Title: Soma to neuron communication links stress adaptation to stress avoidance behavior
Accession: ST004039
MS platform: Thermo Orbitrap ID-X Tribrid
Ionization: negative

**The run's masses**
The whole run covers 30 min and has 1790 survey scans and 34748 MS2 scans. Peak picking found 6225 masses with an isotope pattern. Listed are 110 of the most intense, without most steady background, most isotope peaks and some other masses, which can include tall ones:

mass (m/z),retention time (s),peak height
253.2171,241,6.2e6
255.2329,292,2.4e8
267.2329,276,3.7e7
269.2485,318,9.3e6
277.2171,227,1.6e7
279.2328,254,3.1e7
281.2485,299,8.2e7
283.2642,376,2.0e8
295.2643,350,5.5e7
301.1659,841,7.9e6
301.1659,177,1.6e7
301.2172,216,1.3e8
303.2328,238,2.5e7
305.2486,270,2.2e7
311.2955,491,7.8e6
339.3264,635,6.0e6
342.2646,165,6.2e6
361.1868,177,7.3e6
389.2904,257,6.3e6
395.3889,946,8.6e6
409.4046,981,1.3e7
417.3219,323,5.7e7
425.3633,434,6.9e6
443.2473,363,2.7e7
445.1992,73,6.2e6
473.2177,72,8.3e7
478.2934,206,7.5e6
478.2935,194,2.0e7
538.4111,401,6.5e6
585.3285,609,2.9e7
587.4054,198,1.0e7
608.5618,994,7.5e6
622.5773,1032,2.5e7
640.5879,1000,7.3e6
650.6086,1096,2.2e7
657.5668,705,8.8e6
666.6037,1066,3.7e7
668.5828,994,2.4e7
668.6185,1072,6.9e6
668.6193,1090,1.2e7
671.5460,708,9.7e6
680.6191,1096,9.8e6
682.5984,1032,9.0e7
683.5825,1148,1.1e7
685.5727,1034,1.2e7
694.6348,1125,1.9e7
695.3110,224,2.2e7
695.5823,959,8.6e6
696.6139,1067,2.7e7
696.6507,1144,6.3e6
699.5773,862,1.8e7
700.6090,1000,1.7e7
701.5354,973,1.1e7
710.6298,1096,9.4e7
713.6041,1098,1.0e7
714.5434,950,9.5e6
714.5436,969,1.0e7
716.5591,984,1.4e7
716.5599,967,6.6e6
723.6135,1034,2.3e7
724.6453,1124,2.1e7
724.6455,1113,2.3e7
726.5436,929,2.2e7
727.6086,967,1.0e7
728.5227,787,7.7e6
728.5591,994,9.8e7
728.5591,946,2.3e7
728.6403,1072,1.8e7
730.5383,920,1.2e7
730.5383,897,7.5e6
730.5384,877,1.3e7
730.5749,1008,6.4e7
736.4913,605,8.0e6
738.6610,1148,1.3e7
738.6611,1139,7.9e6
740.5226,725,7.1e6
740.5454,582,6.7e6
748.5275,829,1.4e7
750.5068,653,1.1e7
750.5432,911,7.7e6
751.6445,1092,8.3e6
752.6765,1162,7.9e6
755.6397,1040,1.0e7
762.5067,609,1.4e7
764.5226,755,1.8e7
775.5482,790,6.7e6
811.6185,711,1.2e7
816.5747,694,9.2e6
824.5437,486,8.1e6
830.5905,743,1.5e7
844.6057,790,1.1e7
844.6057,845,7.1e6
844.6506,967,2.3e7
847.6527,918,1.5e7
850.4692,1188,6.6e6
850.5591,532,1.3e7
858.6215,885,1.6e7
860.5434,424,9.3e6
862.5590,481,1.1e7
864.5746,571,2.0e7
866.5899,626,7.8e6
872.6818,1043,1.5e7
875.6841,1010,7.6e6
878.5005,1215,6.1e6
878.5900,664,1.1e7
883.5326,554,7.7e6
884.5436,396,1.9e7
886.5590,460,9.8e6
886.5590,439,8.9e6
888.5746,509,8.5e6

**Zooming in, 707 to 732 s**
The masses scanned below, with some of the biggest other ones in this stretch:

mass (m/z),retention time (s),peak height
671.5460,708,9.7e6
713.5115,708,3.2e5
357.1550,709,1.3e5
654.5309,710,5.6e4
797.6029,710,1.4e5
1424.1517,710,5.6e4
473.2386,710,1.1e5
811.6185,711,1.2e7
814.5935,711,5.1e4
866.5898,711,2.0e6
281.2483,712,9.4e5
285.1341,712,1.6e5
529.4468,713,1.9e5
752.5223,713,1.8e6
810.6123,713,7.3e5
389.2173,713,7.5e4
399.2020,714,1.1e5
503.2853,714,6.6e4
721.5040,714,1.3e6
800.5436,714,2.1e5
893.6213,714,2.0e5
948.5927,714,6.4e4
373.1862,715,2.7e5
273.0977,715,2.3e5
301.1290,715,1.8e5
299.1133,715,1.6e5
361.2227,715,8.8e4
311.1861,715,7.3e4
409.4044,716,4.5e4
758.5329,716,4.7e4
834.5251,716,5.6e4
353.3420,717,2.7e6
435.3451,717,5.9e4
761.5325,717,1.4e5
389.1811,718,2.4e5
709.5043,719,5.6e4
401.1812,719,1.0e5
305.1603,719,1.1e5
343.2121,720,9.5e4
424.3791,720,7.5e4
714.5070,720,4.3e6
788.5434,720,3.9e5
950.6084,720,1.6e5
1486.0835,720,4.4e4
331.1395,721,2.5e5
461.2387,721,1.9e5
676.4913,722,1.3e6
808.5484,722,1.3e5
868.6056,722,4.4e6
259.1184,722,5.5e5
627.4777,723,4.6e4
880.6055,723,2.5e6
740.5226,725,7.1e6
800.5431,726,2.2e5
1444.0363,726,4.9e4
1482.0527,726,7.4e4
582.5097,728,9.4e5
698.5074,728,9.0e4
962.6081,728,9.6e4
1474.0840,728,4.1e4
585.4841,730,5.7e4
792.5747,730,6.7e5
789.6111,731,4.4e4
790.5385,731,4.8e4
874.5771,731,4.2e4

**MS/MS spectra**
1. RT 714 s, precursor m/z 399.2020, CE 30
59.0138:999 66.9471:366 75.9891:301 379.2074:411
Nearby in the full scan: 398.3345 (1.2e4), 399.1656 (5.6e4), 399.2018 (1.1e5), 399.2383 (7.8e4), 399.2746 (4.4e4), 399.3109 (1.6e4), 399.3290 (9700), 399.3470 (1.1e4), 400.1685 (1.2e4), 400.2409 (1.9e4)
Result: Ion formula probably C20H31O8-. Much of the strong signal is not assigned to this ion. The spectrum may be mixed.

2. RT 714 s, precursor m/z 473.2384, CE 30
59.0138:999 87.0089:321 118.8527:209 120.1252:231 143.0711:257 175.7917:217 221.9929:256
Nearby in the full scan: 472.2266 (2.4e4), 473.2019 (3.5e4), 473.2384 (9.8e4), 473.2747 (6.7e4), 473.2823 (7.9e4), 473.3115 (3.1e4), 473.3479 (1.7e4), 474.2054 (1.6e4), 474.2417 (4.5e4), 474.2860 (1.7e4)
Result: Ion formula probably C23H37O10-. This scan alone may not settle the call. Confidence 0.71. The spectrum may be mixed.
Peak formulas, by exact mass: 143.0711 C7H11O3-; 87.0089 C3H3O3-; 59.0138 C2H3O2-

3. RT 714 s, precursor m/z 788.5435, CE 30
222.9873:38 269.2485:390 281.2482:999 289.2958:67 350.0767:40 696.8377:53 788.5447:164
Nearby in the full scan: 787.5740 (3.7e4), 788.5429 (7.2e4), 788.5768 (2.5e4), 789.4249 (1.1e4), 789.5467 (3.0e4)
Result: Ion formula probably C42H79NO10P-. Confidence 0.70.
Peak formulas, by exact mass: 788.5447 precursor; 281.2482 C18H33O2-; 269.2485 C17H33O2-

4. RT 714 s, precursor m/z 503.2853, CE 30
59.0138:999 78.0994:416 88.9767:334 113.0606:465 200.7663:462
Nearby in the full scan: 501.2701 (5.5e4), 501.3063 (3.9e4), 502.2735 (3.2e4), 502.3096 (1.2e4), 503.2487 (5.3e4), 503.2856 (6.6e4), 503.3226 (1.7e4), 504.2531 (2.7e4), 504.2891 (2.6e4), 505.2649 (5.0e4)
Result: Ion formula probably C25H43O10-. This ion alone may not settle the call. Confidence 0.79. The spectrum may be mixed.
Peak formulas, by exact mass: 113.0606 C6H9O2-; 59.0138 C2H3O2-

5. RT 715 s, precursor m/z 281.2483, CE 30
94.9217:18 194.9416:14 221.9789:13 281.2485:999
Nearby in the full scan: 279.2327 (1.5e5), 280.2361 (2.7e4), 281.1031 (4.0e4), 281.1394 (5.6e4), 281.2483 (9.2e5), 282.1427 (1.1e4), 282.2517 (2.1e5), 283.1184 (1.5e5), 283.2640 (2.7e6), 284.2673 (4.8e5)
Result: Ion formula probably C18H33O2-. This scan alone may not settle the call.

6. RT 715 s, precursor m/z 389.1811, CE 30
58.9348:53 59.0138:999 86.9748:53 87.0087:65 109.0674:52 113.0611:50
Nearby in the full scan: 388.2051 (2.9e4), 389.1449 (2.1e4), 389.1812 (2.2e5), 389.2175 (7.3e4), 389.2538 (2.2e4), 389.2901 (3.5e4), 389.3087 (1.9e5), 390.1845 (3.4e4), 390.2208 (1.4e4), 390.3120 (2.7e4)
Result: Ion formula probably C18H29O9-. Confidence 0.83. The spectrum may be mixed.
Peak formulas, by exact mass: 113.0611 C6H9O2-; 87.0087 C3H3O3-; 59.0138 C2H3O2-

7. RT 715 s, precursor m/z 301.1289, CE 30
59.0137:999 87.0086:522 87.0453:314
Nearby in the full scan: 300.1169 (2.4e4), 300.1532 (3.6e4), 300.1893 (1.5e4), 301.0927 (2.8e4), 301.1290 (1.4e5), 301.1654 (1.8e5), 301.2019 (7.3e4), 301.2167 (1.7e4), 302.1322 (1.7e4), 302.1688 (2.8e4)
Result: Ion formula probably C14H21O7-. Confidence 0.87. The spectrum may be mixed.
Peak formulas, by exact mass: 87.0453 C4H7O2-; 87.0086 C3H3O3-; 59.0137 C2H3O2-

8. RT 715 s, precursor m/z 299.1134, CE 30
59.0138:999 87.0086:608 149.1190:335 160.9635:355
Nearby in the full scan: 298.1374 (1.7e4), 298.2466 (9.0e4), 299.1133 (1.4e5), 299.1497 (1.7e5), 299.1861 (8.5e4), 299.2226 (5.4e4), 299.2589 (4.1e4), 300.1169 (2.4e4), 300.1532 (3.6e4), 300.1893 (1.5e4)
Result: Ion formula probably C14H19O7-. Confidence 0.86. The spectrum may be mixed.
Peak formulas, by exact mass: 87.0086 C3H3O3-; 59.0138 C2H3O2-

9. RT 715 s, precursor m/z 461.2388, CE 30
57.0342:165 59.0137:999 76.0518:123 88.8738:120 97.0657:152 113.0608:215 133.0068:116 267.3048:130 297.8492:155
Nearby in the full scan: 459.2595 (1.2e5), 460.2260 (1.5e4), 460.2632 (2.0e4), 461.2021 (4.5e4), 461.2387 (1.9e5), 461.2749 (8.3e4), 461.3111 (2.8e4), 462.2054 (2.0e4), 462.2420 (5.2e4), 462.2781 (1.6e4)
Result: Ion formula probably C22H37O10-. Confidence 0.57.
Peak formulas, by exact mass: 113.0608 C6H9O2-; 97.0657 C6H9O-; 59.0137 C2H3O2-; 57.0342 C3H5O-

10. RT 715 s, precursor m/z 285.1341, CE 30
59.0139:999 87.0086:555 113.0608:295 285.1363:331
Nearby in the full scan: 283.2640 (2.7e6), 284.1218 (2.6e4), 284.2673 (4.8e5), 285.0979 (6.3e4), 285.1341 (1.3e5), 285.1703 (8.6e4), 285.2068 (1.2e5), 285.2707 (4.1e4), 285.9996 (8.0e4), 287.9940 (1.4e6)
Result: C14H21O6-; most likely C14H22O6 as [M-H]-. No structure assigned. Confidence 0.85. The spectrum may be mixed.
Peak formulas, by exact mass: 285.1363 precursor; 113.0608 C6H9O2-; 87.0086 C3H3O3-; 59.0139 C2H3O2-

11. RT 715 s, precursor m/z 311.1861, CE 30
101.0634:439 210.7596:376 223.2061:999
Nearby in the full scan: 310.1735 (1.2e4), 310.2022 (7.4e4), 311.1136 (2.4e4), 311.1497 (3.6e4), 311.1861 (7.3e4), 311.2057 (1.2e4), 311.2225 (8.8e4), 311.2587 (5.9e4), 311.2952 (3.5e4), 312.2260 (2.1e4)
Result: Ion formula probably C17H27O5-. Confidence 0.85. The spectrum may be mixed.
Peak formulas, by exact mass: 223.2061 C15H27O- loss of C2O4

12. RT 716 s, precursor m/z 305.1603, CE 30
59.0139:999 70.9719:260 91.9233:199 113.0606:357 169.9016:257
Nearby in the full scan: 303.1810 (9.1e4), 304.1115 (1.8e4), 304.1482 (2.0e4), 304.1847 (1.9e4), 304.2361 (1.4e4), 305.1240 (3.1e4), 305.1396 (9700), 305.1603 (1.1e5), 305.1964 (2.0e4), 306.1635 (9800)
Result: Ion formula probably C14H25O7-. Confidence 0.54.
Peak formulas, by exact mass: 113.0606 C6H9O2-; 59.0139 C2H3O2-

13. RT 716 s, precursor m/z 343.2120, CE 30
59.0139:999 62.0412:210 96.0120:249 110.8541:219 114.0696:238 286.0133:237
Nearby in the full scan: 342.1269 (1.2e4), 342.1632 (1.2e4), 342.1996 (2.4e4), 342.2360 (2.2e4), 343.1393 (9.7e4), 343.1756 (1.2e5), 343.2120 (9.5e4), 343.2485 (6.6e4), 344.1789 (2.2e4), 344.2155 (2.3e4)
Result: The ion is C18H31O6-. This scan alone may not settle the call. The spectrum may be mixed.

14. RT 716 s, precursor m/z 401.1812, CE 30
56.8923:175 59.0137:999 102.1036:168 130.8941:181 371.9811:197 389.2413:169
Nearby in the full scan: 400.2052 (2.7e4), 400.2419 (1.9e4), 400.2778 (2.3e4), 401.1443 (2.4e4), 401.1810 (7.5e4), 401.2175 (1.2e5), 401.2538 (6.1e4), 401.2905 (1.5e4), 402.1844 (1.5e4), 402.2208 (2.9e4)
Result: Ion formula probably C19H29O9-. Confidence 0.51. The spectrum may be mixed.
Peak formulas, by exact mass: 59.0137 C2H3O2-

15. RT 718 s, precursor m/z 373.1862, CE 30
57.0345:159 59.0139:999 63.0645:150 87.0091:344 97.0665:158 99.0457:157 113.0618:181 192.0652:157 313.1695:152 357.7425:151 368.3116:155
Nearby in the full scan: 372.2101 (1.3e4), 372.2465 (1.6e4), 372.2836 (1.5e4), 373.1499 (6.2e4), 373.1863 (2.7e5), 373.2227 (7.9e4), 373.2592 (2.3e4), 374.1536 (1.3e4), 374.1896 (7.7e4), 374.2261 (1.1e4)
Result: The ion is C18H29O8-. Confidence 0.98.
Peak formulas, by exact mass: 99.0457 C5H7O2-; 97.0665 C6H9O-; 87.0091 C3H3O3-; 59.0139 C2H3O2-; 57.0345 C3H5O-

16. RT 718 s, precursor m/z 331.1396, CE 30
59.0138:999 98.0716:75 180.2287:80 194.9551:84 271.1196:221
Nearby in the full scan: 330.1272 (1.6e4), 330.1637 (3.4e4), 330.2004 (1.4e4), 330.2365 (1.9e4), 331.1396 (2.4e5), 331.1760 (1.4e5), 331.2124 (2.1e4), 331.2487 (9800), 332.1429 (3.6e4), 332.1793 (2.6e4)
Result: The ion is C15H23O8-. Confidence 0.98.
Peak formulas, by exact mass: 59.0138 C2H3O2-

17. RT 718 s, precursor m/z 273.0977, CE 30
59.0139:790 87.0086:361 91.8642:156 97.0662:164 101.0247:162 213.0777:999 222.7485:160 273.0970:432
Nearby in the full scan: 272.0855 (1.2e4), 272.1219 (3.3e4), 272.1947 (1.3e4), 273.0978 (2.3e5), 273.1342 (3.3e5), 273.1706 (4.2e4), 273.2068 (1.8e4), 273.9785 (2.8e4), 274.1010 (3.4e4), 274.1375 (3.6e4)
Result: The ion is C12H17O7-. Confidence 0.99.
Peak formulas, by exact mass: 273.0970 precursor; 213.0777 C10H13O5- loss of C2H4O2; 101.0247 C4H5O3-; 97.0662 C6H9O-; 87.0086 C3H3O3-; 59.0139 C2H3O2-

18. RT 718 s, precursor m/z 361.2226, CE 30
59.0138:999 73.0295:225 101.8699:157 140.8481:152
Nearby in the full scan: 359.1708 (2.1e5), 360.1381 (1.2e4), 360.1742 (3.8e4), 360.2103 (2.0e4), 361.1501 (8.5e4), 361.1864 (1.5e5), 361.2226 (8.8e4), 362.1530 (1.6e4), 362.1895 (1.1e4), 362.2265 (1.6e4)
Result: The ion is C18H33O7-. Confidence 0.98.
Peak formulas, by exact mass: 73.0295 C3H5O2-; 59.0138 C2H3O2-

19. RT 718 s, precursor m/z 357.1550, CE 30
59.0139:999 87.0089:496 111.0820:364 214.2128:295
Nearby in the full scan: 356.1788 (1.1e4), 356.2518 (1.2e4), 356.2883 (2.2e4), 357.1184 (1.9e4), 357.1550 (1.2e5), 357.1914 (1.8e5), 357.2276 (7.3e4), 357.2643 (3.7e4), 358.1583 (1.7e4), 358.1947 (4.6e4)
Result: The ion is C17H25O8-. Confidence 0.91.
Peak formulas, by exact mass: 111.0820 C7H11O-; 87.0089 C3H3O3-; 59.0139 C2H3O2-

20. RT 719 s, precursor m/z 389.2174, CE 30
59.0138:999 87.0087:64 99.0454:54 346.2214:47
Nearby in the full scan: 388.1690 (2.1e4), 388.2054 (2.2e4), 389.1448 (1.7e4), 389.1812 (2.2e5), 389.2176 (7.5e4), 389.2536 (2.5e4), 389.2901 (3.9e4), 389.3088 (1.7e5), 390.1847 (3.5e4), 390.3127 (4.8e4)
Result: The ion is C19H33O8-. Confidence 0.95.
Peak formulas, by exact mass: 99.0454 C5H7O2-; 87.0087 C3H3O3-; 59.0138 C2H3O2-

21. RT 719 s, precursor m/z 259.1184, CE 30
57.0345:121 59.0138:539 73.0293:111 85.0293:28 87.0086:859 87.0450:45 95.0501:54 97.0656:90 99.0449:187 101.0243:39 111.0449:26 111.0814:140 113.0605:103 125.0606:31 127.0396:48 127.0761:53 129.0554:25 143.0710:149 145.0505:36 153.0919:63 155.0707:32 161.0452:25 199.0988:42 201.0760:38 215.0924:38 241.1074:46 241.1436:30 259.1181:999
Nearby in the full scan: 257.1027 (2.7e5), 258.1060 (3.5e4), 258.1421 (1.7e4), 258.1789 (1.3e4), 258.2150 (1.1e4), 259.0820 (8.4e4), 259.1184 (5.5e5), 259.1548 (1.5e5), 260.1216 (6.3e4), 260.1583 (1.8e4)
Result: The ion is C12H19O6-. Confidence 0.99.
Peak formulas, by exact mass: 259.1181 precursor; 241.1074 C12H17O5- loss of H2O; 215.0924 C10H15O5- loss of C2H4O; 201.0760 C9H13O5- loss of C3H6O; 153.0919 C9H13O2-; 145.0505 C6H9O4-; 143.0710 C7H11O3-; 127.0761 C7H11O2-; 127.0396 C6H7O3-; 113.0605 C6H9O2-; 111.0814 C7H11O-; 101.0243 C4H5O3-; 99.0449 C5H7O2-; 97.0656 C6H9O-; 95.0501 C6H7O-; 87.0450 C4H7O2-; 87.0086 C3H3O3-; 73.0293 C3H5O2-; 59.0138 C2H3O2-; 57.0345 C3H5O-

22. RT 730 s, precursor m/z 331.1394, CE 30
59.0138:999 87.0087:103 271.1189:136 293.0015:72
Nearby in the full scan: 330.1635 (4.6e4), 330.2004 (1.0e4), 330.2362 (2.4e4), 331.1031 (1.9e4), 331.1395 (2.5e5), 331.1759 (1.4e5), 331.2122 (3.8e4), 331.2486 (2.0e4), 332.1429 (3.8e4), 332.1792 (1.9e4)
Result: The ion is C15H23O8-. Confidence 0.99.
Peak formulas, by exact mass: 271.1189 C13H19O6- loss of C2H4O2; 87.0087 C3H3O3-; 59.0138 C2H3O2-

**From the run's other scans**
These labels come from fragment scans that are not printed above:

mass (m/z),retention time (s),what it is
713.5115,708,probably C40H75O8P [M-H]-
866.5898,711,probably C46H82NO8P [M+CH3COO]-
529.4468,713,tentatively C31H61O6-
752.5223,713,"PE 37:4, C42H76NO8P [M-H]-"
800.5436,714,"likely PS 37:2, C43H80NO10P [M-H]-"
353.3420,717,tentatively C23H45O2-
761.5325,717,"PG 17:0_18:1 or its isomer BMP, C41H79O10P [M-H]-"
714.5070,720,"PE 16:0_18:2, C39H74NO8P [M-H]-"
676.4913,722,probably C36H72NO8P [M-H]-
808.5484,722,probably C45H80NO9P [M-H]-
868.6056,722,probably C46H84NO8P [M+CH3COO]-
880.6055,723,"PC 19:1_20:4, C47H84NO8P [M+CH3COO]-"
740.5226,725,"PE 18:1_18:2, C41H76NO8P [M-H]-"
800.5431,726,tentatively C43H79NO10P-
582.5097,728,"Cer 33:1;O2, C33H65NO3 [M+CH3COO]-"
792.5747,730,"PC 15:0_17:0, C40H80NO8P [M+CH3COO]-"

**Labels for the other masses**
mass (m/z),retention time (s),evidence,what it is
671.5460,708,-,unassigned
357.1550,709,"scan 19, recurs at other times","C17H25O8- (perhaps background, or a peak's tail)"
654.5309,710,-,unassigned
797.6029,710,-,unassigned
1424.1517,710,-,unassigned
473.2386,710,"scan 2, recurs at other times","tentatively C23H37O10- (the spectrum may be mixed) (perhaps background, or a peak's tail)"
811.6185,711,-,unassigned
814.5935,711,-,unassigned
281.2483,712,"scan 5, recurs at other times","tentatively C18H33O2- (perhaps background, or a peak's tail)"
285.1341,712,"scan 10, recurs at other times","probably C14H22O6 [M-H]- (the spectrum may be mixed) (perhaps background, or a peak's tail)"
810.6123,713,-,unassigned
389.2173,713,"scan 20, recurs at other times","C19H33O8- (perhaps background, or a peak's tail)"
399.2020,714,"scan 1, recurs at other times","tentatively C20H31O8- (the spectrum may be mixed) (perhaps background, or a peak's tail)"
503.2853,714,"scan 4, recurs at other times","tentatively C25H43O10- (the spectrum may be mixed) (perhaps background, or a peak's tail)"
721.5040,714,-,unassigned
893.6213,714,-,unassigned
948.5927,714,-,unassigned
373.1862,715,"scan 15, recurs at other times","C18H29O8- (perhaps background, or a peak's tail)"
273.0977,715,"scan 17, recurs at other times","C12H17O7- (perhaps background, or a peak's tail)"
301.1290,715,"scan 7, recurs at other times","tentatively C14H21O7- (the spectrum may be mixed) (perhaps background, or a peak's tail)"
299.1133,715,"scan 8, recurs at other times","tentatively C14H19O7- (the spectrum may be mixed) (perhaps background, or a peak's tail)"
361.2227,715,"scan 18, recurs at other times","C18H33O7- (perhaps background, or a peak's tail)"
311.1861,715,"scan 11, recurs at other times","tentatively C17H27O5- (the spectrum may be mixed) (perhaps background, or a peak's tail)"
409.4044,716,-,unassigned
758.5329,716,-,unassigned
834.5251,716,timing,probably [M-H+CH3COONa]- of the molecule that gives 752.5223 (PE 37:4)
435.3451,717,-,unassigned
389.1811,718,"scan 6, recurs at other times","tentatively C18H29O9- (the spectrum may be mixed) (perhaps background, or a peak's tail)"
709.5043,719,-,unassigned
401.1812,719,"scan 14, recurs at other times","tentatively C19H29O9- (the spectrum may be mixed) (perhaps background, or a peak's tail)"
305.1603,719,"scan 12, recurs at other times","tentatively C14H25O7- (perhaps background, or a peak's tail)"
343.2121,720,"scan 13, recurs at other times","probably C18H31O6- (the spectrum may be mixed) (perhaps background, or a peak's tail)"
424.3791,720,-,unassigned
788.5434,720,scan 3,tentatively C42H79NO10P-
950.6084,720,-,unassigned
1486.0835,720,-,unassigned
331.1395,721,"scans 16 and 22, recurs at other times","C15H23O8- (perhaps background, or a peak's tail)"
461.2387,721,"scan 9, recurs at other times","tentatively C22H37O10- (perhaps background, or a peak's tail)"
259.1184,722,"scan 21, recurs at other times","C12H19O6- (perhaps background, or a peak's tail)"
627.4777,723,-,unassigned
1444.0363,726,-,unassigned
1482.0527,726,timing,probably [2M-H]- of the molecule that gives 740.5226 (PE 18:1_18:2)
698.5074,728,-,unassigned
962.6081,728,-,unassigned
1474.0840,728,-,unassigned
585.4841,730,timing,probably [M+NO3]- of the molecule that gives 582.5097 (Cer 33:1;O2)
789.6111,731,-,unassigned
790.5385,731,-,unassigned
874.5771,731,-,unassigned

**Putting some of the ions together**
- At 713 s, 2 masses probably come from one molecule, PE 37:4 (C42H76NO8P): 752.5223 [M-H]- and 834.5251 [M-H+CH3COONa]-.
- At 725 s, 2 masses probably come from one molecule, PE 18:1_18:2 (C41H76NO8P): 740.5226 [M-H]- and 1482.0527 [2M-H]-.
- At 728 s, 2 masses probably come from one molecule, Cer 33:1;O2 (C33H65NO3): 582.5097 [M+CH3COO]- and 585.4841 [M+NO3]-.